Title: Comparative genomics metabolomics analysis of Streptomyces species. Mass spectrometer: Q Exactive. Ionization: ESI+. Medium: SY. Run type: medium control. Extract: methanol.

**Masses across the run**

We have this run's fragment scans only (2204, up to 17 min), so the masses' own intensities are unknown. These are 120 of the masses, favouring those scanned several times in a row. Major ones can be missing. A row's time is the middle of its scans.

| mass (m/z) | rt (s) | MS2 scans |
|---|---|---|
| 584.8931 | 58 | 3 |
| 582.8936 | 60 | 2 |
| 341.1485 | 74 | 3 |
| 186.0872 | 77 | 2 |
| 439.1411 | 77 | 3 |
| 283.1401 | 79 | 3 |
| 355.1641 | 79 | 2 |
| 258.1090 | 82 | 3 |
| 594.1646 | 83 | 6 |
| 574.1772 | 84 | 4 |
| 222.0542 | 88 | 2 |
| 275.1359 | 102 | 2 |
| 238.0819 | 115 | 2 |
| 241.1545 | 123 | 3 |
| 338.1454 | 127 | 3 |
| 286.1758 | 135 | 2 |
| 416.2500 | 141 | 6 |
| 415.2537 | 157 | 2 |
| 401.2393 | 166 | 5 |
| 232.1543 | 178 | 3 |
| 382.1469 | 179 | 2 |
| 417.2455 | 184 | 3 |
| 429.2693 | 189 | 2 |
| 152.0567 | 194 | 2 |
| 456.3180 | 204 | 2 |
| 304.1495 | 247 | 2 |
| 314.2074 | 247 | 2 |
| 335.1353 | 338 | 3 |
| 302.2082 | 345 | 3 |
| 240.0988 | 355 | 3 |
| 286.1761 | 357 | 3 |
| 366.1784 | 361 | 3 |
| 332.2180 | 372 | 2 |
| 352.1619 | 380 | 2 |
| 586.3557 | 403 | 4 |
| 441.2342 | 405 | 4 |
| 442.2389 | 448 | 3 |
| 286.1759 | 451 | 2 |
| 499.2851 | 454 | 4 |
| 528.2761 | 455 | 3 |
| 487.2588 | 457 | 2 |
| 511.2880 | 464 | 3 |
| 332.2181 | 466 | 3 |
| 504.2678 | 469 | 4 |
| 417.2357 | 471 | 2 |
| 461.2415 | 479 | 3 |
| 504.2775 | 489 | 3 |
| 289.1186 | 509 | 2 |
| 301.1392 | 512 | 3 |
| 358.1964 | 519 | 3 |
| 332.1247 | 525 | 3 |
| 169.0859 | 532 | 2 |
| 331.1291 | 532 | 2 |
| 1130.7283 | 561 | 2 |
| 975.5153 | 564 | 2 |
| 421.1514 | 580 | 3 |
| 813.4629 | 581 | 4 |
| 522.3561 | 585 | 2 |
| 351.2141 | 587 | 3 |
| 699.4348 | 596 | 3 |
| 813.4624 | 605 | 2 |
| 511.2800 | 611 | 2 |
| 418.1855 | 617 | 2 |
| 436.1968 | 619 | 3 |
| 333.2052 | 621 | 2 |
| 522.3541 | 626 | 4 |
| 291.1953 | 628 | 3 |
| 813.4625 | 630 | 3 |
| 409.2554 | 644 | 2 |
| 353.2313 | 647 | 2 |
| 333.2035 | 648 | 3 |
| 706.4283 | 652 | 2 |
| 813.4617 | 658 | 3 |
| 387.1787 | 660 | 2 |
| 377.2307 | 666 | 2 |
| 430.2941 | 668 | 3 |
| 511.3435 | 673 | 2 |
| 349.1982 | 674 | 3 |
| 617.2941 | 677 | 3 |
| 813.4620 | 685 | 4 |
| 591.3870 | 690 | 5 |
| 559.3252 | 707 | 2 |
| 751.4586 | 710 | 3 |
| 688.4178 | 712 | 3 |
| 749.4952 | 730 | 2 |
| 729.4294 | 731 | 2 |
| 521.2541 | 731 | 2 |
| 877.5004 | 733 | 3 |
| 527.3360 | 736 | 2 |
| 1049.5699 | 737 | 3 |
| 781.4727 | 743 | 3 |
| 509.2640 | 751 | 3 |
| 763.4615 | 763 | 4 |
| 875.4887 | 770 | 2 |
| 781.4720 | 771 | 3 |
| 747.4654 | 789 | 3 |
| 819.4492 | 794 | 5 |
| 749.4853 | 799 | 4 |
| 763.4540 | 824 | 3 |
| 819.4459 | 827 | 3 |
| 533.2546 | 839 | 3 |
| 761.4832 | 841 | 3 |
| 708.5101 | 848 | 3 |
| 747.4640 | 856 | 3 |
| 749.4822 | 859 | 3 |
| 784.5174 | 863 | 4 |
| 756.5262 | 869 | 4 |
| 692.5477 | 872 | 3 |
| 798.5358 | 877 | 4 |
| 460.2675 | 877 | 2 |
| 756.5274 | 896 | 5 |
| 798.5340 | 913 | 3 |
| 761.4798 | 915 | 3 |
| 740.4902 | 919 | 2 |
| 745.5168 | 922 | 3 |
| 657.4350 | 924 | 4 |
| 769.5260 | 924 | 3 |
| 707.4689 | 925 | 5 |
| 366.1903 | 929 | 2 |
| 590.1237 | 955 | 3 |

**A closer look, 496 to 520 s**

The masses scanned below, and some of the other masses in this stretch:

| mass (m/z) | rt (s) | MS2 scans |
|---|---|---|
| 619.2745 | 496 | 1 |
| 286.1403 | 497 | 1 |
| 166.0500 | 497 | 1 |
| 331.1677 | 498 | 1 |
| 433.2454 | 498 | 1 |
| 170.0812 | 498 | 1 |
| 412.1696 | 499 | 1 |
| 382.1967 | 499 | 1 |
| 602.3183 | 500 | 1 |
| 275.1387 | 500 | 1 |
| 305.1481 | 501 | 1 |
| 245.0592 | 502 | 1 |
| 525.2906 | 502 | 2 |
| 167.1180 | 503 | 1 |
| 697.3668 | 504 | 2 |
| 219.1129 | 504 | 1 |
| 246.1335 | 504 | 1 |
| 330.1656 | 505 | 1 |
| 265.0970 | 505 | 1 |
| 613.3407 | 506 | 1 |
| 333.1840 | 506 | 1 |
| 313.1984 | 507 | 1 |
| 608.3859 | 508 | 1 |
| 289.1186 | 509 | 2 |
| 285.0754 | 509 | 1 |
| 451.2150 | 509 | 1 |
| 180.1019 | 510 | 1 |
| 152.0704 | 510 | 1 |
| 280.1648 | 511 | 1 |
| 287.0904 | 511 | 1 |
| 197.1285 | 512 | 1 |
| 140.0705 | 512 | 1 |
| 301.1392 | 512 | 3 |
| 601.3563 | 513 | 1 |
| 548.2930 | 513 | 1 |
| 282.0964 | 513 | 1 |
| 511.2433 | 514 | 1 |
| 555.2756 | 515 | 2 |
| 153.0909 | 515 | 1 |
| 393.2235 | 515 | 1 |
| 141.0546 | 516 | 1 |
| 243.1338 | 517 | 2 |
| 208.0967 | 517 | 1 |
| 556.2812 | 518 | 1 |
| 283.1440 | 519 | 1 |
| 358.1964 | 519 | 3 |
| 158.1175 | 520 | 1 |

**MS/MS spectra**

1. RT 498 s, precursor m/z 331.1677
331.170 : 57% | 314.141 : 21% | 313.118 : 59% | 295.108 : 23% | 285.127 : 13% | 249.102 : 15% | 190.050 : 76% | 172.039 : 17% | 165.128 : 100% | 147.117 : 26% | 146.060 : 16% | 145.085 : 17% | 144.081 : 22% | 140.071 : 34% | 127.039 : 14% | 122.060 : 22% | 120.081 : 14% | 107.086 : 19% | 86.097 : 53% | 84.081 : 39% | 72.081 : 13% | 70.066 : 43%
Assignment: The ion is C15H27N2O4S+. A better scan would help confirm this.
Peaks: 331.170 precursor; 285.127 C13H21N2O3S+; 172.039 C10H6NO2+; 165.128 C11H17O+; 147.117 C11H15+; 146.060 C9H8NO+; 144.081 C10H10N+; 140.071 C7H10NO2+; 127.039 C6H7O3+; 122.060 C7H8NO+; 120.081 C8H10N+; 107.086 C8H11+; 86.097 C5H12N+; 84.081 C5H10N+; 72.081 C4H10N+; 70.066 C4H8N+

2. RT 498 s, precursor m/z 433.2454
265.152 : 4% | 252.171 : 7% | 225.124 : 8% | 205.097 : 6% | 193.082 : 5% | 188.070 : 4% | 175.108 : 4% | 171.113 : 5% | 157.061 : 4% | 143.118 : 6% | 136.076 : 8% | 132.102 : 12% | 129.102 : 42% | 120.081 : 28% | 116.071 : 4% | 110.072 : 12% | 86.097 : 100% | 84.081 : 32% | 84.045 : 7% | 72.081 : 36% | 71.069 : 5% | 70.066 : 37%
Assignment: Fragments with one fitting formula: 143.118 C7H15N2O+, 136.076 C8H10NO+, 132.102 C6H14NO2+, 129.102 C6H13N2O+, 120.081 C8H10N+, 110.072 C5H8N3+, 86.097 C5H12N+, 84.081 C5H10N+, 84.045 C4H6NO+, 72.081 C4H10N+, 70.066 C4H8N+. Commonly read as 120.081 (phenylalanine immonium), 86.097 (leucine or isoleucine immonium), 84.081 (lysine or pipecolate immonium), though other structures fit.

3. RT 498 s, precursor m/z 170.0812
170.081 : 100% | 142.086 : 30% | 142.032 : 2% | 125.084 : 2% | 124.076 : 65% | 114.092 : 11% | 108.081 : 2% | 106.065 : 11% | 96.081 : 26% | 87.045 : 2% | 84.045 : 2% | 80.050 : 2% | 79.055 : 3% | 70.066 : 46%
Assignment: The ion is C8H12NO3+.
Chance of each structure for C8H11NO3 [M+H]+: CC1OC(=O)C2CCCN2C1=O, p=0.13; none of these, p=0.87
Peaks: 170.081 precursor; 142.086 C7H12NO2+; 124.076 C7H10NO+; 114.092 C6H12NO+; 106.065 C7H8N+; 96.081 C6H10N+; 79.055 C6H7+; 70.066 C4H8N+

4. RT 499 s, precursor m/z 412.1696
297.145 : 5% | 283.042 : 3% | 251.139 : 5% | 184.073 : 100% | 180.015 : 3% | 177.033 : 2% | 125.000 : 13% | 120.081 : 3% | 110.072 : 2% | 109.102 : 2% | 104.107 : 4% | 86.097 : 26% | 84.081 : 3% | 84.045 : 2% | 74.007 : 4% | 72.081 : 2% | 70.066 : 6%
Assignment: Fragments with one fitting formula: 86.097 C5H12N+, 70.066 C4H8N+.

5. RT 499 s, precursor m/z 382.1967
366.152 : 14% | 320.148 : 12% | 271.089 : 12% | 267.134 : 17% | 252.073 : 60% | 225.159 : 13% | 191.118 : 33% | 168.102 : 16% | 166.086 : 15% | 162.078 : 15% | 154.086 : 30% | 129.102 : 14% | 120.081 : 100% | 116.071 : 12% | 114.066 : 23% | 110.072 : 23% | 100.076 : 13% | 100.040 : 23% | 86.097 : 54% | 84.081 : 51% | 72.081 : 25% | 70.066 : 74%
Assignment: Fragments with one fitting formula: 162.078 C7H8N5+, 154.086 C8H12NO2+, 129.102 C6H13N2O+, 120.081 C8H10N+, 116.071 C5H10NO2+, 114.066 C4H8N3O+, 110.072 C5H8N3+, 100.076 C5H10NO+, 100.040 C4H6NO2+, 86.097 C5H12N+, 84.081 C5H10N+, 72.081 C4H10N+, 70.066 C4H8N+. Commonly read as 120.081 (phenylalanine immonium), 110.072 (histidine immonium), 86.097 (leucine or isoleucine immonium), though other structures fit.

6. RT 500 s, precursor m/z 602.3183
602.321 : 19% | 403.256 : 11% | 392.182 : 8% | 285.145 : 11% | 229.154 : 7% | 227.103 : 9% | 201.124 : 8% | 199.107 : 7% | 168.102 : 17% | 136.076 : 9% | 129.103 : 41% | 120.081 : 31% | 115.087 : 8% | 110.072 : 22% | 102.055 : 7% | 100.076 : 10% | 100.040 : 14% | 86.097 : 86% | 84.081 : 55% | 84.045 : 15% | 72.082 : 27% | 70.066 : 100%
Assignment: Tentative formulas, best first: C30H44N5O8+ 0.09. Fragments with one fitting formula: 136.076 C8H10NO+, 129.103 C6H13N2O+, 120.081 C8H10N+, 115.087 C5H11N2O+, 110.072 C5H8N3+, 102.055 C4H8NO2+, 100.076 C5H10NO+, 100.040 C4H6NO2+, 86.097 C5H12N+, 84.081 C5H10N+, 84.045 C4H6NO+, 72.082 C4H10N+, 70.066 C4H8N+. Commonly read as 120.081 (phenylalanine immonium), 110.072 (histidine immonium), 86.097 (leucine or isoleucine immonium), though other structures fit.

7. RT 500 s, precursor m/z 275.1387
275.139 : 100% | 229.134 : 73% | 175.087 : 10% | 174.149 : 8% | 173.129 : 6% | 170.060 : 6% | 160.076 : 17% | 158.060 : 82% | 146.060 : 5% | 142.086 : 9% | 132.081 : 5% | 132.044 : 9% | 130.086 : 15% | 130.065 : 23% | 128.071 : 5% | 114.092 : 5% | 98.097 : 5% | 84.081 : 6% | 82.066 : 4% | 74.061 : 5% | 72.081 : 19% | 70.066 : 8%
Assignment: Likely formula C15H18N2O3 ([M+H]+, ion C15H19N2O3+). Likely class: Carboxylic acids and derivatives.
Chance of each structure for C15H18N2O3 [M+H]+: CC(C)C1NC(C(=O)O)CC12C(=O)Nc1ccccc12 (in silico), p=0.16; none of these, p=0.84
Peaks: 275.139 precursor; 229.134 C14H17N2O+; 175.087 C10H11N2O+; 170.060 C11H8NO+; 160.076 C10H10NO+; 158.060 C10H8NO+; 146.060 C9H8NO+; 142.086 C7H12NO2+; 132.081 C9H10N+; 132.044 C8H6NO+; 130.086 C6H12NO2+; 130.065 C9H8N+; 128.071 C6H10NO2+; 114.092 C6H12NO+; 98.097 C6H12N+; 84.081 C5H10N+; 82.066 C5H8N+; 74.061 C3H8NO+; 72.081 C4H10N+; 70.066 C4H8N+

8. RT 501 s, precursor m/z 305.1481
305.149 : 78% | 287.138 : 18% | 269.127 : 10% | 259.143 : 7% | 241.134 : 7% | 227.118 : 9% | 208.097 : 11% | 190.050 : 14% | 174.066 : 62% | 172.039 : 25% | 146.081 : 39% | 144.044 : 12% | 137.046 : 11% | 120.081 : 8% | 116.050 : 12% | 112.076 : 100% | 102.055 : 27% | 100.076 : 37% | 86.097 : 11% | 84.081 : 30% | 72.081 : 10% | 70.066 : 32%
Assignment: Ion formula probably C16H21N2O4+. A better scan would help confirm this.
Peaks: 305.149 precursor; 241.134 C15H17N2O+; 227.118 C14H15N2O+; 208.097 C11H14NO3+; 190.050 C10H8NO3+; 172.039 C10H6NO2+; 146.081 C6H12NO3+; 144.044 C9H6NO+; 120.081 C8H10N+; 116.050 C8H6N+; 112.076 C6H10NO+; 102.055 C4H8NO2+; 100.076 C5H10NO+; 86.097 C5H12N+; 84.081 C5H10N+; 72.081 C4H10N+; 70.066 C4H8N+

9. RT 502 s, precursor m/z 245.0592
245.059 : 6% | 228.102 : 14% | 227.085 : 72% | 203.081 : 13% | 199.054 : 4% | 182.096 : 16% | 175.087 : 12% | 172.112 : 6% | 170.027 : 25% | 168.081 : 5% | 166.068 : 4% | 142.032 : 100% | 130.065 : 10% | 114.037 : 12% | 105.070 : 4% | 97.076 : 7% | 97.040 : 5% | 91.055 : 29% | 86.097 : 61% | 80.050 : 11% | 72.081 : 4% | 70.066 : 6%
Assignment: Ion formula probably C9H13N2O4S+.

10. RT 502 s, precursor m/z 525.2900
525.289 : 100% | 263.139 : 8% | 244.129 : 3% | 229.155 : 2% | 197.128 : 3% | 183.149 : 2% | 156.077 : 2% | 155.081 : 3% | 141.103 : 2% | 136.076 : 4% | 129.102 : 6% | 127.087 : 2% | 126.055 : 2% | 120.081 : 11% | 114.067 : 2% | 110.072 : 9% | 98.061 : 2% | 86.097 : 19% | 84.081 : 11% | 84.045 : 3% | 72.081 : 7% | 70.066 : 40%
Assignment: Fragments with one fitting formula: 141.103 C7H13N2O+, 136.076 C8H10NO+, 129.102 C6H13N2O+, 127.087 C6H11N2O+, 120.081 C8H10N+, 114.067 C4H8N3O+, 110.072 C5H8N3+, 98.061 C5H8NO+, 86.097 C5H12N+, 84.081 C5H10N+, 84.045 C4H6NO+, 72.081 C4H10N+, 70.066 C4H8N+. Commonly read as 120.081 (phenylalanine immonium), 110.072 (histidine immonium), 86.097 (leucine or isoleucine immonium), though other structures fit.

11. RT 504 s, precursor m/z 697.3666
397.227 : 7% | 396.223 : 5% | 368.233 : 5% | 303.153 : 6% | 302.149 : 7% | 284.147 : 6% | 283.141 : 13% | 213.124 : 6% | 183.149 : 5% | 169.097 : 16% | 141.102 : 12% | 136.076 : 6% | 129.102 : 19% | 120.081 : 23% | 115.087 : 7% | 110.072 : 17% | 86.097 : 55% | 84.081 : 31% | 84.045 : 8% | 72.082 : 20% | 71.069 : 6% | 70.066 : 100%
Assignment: Fragments with one fitting formula: 169.097 C8H13N2O2+, 141.102 C7H13N2O+, 136.076 C8H10NO+, 129.102 C6H13N2O+, 120.081 C8H10N+, 115.087 C5H11N2O+, 110.072 C5H8N3+, 86.097 C5H12N+, 84.081 C5H10N+, 84.045 C4H6NO+, 72.082 C4H10N+, 70.066 C4H8N+. Commonly read as 120.081 (phenylalanine immonium), 110.072 (histidine immonium), 86.097 (leucine or isoleucine immonium), though other structures fit.

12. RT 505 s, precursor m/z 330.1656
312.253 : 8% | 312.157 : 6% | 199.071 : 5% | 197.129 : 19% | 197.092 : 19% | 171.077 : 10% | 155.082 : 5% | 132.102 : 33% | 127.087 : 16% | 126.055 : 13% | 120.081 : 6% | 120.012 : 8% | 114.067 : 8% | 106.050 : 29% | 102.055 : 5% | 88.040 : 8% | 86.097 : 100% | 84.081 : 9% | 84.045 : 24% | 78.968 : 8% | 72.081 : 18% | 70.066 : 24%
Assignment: Likely formula C14H23N3O6 ([M+H]+, ion C14H24N3O6+). A better scan would help confirm this.
Peaks: 312.157 C14H22N3O5+; 199.071 C8H11N2O4+; 197.129 C10H17N2O2+; 197.092 C9H13N2O3+; 171.077 C7H11N2O3+; 155.082 C7H11N2O2+; 132.102 C6H14NO2+; 127.087 C6H11N2O+; 126.055 C6H8NO2+; 120.081 C8H10N+; 114.067 C4H8N3O+; 106.050 C3H8NO3+; 102.055 C4H8NO2+; 88.040 C3H6NO2+; 86.097 C5H12N+; 84.081 C5H10N+; 84.045 C4H6NO+; 72.081 C4H10N+; 70.066 C4H8N+

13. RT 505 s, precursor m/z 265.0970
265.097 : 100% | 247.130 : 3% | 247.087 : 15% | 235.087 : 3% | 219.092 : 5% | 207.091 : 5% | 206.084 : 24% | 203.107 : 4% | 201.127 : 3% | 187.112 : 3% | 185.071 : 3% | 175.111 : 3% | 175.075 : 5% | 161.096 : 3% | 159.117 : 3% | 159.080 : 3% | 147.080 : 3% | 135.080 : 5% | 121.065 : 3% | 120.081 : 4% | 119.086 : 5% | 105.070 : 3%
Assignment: [M+H]+ of C16H12N2O2; a weak lead is Perlolyrine, OCc1ccc(-c2nccc3c2[nH]c2ccccc23)o1 or something close to it.
Chance of each structure for C16H12N2O2 [M+H]+: Perlolyrine, OCc1ccc(-c2nccc3c2[nH]c2ccccc23)o1, p=0.40; [2-(9H-pyrido[3,4-b]indol-1-yl)furan-3-yl]methanol, OCc1ccoc1-c1nccc2c1[nH]c1ccccc12, p=0.31; OCc1ccc(-c2nccc3[nH]c4ccccc4c23)o1, p=0.10; none of these, p=0.19
Peaks: 265.097 precursor; 247.087 C16H11N2O+; 235.087 C15H11N2O+; 219.092 C15H11N2+; 207.091 C14H11N2+; 206.084 C14H10N2+•; 185.071 C11H9N2O+; 121.065 C8H9O+; 105.070 C8H9+

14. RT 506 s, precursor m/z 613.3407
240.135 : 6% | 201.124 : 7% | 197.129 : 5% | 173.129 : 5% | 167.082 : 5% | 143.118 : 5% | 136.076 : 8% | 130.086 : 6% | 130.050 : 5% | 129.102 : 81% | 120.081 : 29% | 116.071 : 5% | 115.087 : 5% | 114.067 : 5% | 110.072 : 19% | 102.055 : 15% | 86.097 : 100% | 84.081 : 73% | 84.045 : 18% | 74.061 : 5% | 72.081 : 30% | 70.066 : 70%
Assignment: Fragments with one fitting formula: 136.076 C8H10NO+, 130.086 C6H12NO2+, 130.050 C5H8NO3+, 129.102 C6H13N2O+, 120.081 C8H10N+, 115.087 C5H11N2O+, 110.072 C5H8N3+, 102.055 C4H8NO2+, 86.097 C5H12N+, 84.081 C5H10N+, 84.045 C4H6NO+, 74.061 C3H8NO+, 72.081 C4H10N+, 70.066 C4H8N+. Commonly read as 120.081 (phenylalanine immonium), 110.072 (histidine immonium), 86.097 (leucine or isoleucine immonium), though other structures fit.

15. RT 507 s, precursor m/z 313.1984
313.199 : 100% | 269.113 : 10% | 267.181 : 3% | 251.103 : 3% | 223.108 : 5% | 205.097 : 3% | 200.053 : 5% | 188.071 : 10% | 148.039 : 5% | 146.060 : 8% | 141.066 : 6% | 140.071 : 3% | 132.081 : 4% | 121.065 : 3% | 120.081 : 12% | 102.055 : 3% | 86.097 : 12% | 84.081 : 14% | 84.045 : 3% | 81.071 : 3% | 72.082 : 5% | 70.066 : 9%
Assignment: Fragments with one fitting formula: 132.081 C9H10N+, 120.081 C8H10N+, 102.055 C4H8NO2+, 86.097 C5H12N+, 84.081 C5H10N+, 84.045 C4H6NO+, 81.071 C6H9+, 72.082 C4H10N+, 70.066 C4H8N+. Commonly read as 120.081 (phenylalanine immonium), 86.097 (leucine or isoleucine immonium), 84.081 (lysine or pipecolate immonium), though other structures fit.

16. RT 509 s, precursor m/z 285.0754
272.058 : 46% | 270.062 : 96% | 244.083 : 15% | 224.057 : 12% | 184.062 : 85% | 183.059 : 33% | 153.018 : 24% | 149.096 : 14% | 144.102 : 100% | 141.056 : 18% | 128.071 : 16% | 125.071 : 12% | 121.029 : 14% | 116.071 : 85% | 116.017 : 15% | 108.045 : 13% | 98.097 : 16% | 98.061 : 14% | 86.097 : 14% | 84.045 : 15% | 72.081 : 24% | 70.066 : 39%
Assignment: Fragments with one fitting formula: 149.096 C10H13O+, 144.102 C7H14NO2+, 128.071 C6H10NO2+, 125.071 C6H9N2O+, 116.071 C5H10NO2+, 108.045 C6H6NO+, 98.097 C6H12N+, 98.061 C5H8NO+, 86.097 C5H12N+, 84.045 C4H6NO+, 72.081 C4H10N+, 70.066 C4H8N+. Commonly read as 84.045 (glutamate or glutamine fragment), 70.066 (proline immonium), though other structures fit.

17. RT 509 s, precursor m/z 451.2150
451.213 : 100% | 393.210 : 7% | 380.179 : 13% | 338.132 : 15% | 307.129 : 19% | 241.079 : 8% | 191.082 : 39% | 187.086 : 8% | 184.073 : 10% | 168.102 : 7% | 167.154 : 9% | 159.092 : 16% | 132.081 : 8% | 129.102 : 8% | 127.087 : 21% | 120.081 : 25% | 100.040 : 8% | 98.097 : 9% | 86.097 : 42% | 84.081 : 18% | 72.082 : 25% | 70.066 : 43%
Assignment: Fragments with one fitting formula: 167.154 C10H19N2+, 159.092 C10H11N2+, 132.081 C9H10N+, 129.102 C6H13N2O+, 127.087 C6H11N2O+, 120.081 C8H10N+, 100.040 C4H6NO2+, 98.097 C6H12N+, 86.097 C5H12N+, 84.081 C5H10N+, 72.082 C4H10N+, 70.066 C4H8N+. Commonly read as 159.092 (tryptophan immonium), 120.081 (phenylalanine immonium), 84.081 (lysine or pipecolate immonium), though other structures fit.

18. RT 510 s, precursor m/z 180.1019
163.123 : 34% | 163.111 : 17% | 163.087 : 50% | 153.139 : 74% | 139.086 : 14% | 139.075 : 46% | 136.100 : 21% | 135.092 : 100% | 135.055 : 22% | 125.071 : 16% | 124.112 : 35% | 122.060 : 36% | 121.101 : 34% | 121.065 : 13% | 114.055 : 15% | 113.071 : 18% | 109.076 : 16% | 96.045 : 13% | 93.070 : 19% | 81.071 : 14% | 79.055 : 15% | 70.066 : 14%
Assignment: Ion formula probably C10H14NO2+. Possibly formed in the source. Some main peaks are unassigned, so the spectrum may be mixed.

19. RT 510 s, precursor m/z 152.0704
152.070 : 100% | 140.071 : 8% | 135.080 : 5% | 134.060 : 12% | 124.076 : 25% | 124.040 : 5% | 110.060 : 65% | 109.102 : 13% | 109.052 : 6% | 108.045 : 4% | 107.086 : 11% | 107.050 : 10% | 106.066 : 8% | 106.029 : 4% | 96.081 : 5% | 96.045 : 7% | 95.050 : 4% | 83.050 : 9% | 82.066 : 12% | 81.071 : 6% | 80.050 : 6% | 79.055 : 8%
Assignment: The ion is C8H10NO2+.
Peaks: 152.070 precursor; 134.060 C8H8NO+; 124.076 C7H10NO+; 124.040 C6H6NO2+; 110.060 C6H8NO+; 108.045 C6H6NO+; 107.050 C7H7O+; 106.066 C7H8N+; 106.029 C6H4NO+; 96.081 C6H10N+; 96.045 C5H6NO+; 95.050 C6H7O+; 83.050 C5H7O+; 82.066 C5H8N+; 81.071 C6H9+; 80.050 C5H6N+; 79.055 C6H7+

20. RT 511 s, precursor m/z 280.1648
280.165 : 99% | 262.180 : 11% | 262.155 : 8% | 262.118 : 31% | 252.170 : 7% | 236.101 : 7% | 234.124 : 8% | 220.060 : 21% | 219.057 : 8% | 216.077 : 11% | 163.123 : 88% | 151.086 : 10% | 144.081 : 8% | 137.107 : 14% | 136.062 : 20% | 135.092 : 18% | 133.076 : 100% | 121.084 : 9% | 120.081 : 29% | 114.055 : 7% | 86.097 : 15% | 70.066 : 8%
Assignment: Fragments with one fitting formula: 163.123 C10H15N2+, 144.081 C10H10N+, 137.107 C8H13N2+, 135.092 C8H11N2+, 133.076 C8H9N2+, 120.081 C8H10N+, 114.055 C5H8NO2+, 86.097 C5H12N+, 70.066 C4H8N+. Commonly read as 120.081 (phenylalanine immonium), 86.097 (leucine or isoleucine immonium), though other structures fit.

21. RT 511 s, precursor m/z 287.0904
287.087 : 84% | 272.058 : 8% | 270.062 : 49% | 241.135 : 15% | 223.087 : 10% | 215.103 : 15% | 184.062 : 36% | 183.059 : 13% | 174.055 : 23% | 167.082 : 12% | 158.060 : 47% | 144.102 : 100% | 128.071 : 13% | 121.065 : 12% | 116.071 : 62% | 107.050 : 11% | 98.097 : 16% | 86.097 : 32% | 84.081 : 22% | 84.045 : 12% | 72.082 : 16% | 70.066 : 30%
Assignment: Fragments with one fitting formula: 167.082 C8H11N2O2+, 144.102 C7H14NO2+, 128.071 C6H10NO2+, 121.065 C8H9O+, 116.071 C5H10NO2+, 107.050 C7H7O+, 98.097 C6H12N+, 86.097 C5H12N+, 84.081 C5H10N+, 84.045 C4H6NO+, 72.082 C4H10N+, 70.066 C4H8N+. Commonly read as 86.097 (leucine or isoleucine immonium), 84.081 (lysine or pipecolate immonium), 70.066 (proline immonium), though other structures fit.

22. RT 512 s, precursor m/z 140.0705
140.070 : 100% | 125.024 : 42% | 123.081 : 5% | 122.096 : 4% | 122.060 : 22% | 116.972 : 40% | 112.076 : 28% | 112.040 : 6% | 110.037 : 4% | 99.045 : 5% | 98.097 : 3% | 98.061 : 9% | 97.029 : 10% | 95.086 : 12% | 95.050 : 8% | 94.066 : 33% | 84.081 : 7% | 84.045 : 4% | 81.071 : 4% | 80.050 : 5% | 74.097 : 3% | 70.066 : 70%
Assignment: The ion is C7H10NO2+.
Peaks: 140.070 precursor; 122.060 C7H8NO+; 112.076 C6H10NO+; 112.040 C5H6NO2+; 99.045 C5H7O2+; 98.061 C5H8NO+; 97.029 C5H5O2+; 95.050 C6H7O+; 94.066 C6H8N+; 84.081 C5H10N+; 84.045 C4H6NO+; 81.071 C6H9+; 80.050 C5H6N+; 70.066 C4H8N+

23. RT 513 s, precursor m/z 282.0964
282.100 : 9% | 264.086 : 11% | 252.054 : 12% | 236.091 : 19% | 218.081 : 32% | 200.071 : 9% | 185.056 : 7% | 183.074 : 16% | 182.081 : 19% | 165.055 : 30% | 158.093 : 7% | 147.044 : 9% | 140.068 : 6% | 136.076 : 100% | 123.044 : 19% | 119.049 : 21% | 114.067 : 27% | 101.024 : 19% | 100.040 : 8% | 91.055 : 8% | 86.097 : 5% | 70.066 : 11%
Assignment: [M+H]+ of C13H15NO6, probably O=C(O)CCC(=O)NC(Cc1ccc(O)cc1)C(=O)O. Likely class: Carboxylic acids and derivatives.
Chance of each structure for C13H15NO6 [M+H]+: O=C(O)CCC(=O)NC(Cc1ccc(O)cc1)C(=O)O, p=0.71; none of these, p=0.29
Peaks: 282.100 precursor; 264.086 C13H14NO5+; 218.081 C12H12NO3+; 200.071 C12H10NO2+; 182.081 C9H12NO3+ from *NC(Cc1ccc(O)cc1)C(=O)O; 165.055 C9H9O3+ from *C(Cc1ccc(O)cc1)C(=O)O; 147.044 C9H7O2+; 136.076 C8H10NO+ tyrosine immonium; 123.044 C7H7O2+; 119.049 C8H7O+; 101.024 C4H5O3+ from *C(=O)CCC(=O)O; 100.040 C4H6NO2+; 91.055 C7H7+ benzyl/tropylium; 86.097 C5H12N+; 70.066 C4H8N+

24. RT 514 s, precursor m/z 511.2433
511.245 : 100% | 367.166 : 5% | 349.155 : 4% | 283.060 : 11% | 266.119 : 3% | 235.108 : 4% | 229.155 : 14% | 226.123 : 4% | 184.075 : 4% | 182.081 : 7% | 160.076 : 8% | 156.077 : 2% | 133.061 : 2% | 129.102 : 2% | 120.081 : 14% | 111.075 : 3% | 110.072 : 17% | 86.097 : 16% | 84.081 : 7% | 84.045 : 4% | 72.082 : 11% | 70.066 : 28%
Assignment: Fragments with one fitting formula: 156.077 C6H10N3O2+, 129.102 C6H13N2O+, 120.081 C8H10N+, 110.072 C5H8N3+, 86.097 C5H12N+, 84.081 C5H10N+, 84.045 C4H6NO+, 72.082 C4H10N+, 70.066 C4H8N+. Commonly read as 120.081 (phenylalanine immonium), 110.072 (histidine immonium), 84.081 (lysine or pipecolate immonium), though other structures fit.

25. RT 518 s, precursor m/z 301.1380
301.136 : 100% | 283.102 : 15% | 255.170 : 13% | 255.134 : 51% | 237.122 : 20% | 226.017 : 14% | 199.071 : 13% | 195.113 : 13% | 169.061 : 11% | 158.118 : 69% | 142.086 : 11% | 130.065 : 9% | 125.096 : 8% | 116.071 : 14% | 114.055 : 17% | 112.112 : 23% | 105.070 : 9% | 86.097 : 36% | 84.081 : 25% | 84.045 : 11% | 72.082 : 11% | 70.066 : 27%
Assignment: Neutral losses: CH2O2 to 255.134, CH2O2 + H2O to 237.122. Fragments with one fitting formula: 169.061 C7H9N2O3+, 158.118 C8H16NO2+, 142.086 C7H12NO2+, 130.065 C9H8N+, 125.096 C8H13O+, 116.071 C5H10NO2+, 114.055 C5H8NO2+, 112.112 C7H14N+, 105.070 C8H9+, 86.097 C5H12N+, 84.081 C5H10N+, 84.045 C4H6NO+, 72.082 C4H10N+, 70.066 C4H8N+. Commonly read as 86.097 (leucine or isoleucine immonium), 84.081 (lysine or pipecolate immonium), 84.045 (glutamate or glutamine fragment), though other structures fit.

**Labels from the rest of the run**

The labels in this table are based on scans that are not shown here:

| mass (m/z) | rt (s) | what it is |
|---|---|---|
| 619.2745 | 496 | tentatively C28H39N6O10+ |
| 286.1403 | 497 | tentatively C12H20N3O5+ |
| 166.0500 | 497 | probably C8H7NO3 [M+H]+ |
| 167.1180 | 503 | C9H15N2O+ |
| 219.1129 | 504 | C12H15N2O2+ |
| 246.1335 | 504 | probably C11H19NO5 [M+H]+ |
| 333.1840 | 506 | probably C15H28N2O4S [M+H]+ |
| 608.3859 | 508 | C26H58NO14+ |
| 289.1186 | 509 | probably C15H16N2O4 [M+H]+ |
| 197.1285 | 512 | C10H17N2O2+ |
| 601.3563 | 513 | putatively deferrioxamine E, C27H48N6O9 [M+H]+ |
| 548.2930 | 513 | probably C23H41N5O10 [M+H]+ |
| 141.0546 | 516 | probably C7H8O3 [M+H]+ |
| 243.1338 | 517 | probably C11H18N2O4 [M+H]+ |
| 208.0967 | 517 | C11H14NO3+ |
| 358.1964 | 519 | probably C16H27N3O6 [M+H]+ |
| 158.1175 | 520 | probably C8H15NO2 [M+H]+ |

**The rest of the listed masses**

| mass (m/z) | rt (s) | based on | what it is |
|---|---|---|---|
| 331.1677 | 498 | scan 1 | probably C15H27N2O4S+ |
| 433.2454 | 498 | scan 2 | unknown |
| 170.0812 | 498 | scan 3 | C8H12NO3+ |
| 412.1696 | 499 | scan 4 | unknown |
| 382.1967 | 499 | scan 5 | unknown |
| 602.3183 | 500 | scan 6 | unknown |
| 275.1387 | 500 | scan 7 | probably C15H18N2O3 [M+H]+ |
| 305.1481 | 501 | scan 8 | tentatively C16H21N2O4+ |
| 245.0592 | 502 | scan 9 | tentatively C9H13N2O4S+ |
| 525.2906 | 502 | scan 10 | unknown |
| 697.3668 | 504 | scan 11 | unknown |
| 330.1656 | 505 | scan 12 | probably C14H23N3O6 [M+H]+ |
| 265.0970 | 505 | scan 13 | tentatively Perlolyrine or an isomer, C16H12N2O2 [M+H]+ |
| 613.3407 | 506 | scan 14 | unknown |
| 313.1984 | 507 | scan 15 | unknown |
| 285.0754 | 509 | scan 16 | unknown |
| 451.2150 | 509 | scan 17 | unknown |
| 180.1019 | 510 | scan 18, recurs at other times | tentatively C10H14NO2+ (the spectrum may be mixed) (perhaps background, or a peak's tail) |
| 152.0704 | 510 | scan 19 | C8H10NO2+ |
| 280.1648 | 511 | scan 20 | unknown |
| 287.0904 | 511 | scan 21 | unknown |
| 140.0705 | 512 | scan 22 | C7H10NO2+ |
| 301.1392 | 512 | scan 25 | unknown |
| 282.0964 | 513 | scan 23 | likely O=C(O)CCC(=O)NC(Cc1ccc(O)cc1)C(=O)O, C13H15NO6 [M+H]+ |
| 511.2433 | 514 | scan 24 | unknown |
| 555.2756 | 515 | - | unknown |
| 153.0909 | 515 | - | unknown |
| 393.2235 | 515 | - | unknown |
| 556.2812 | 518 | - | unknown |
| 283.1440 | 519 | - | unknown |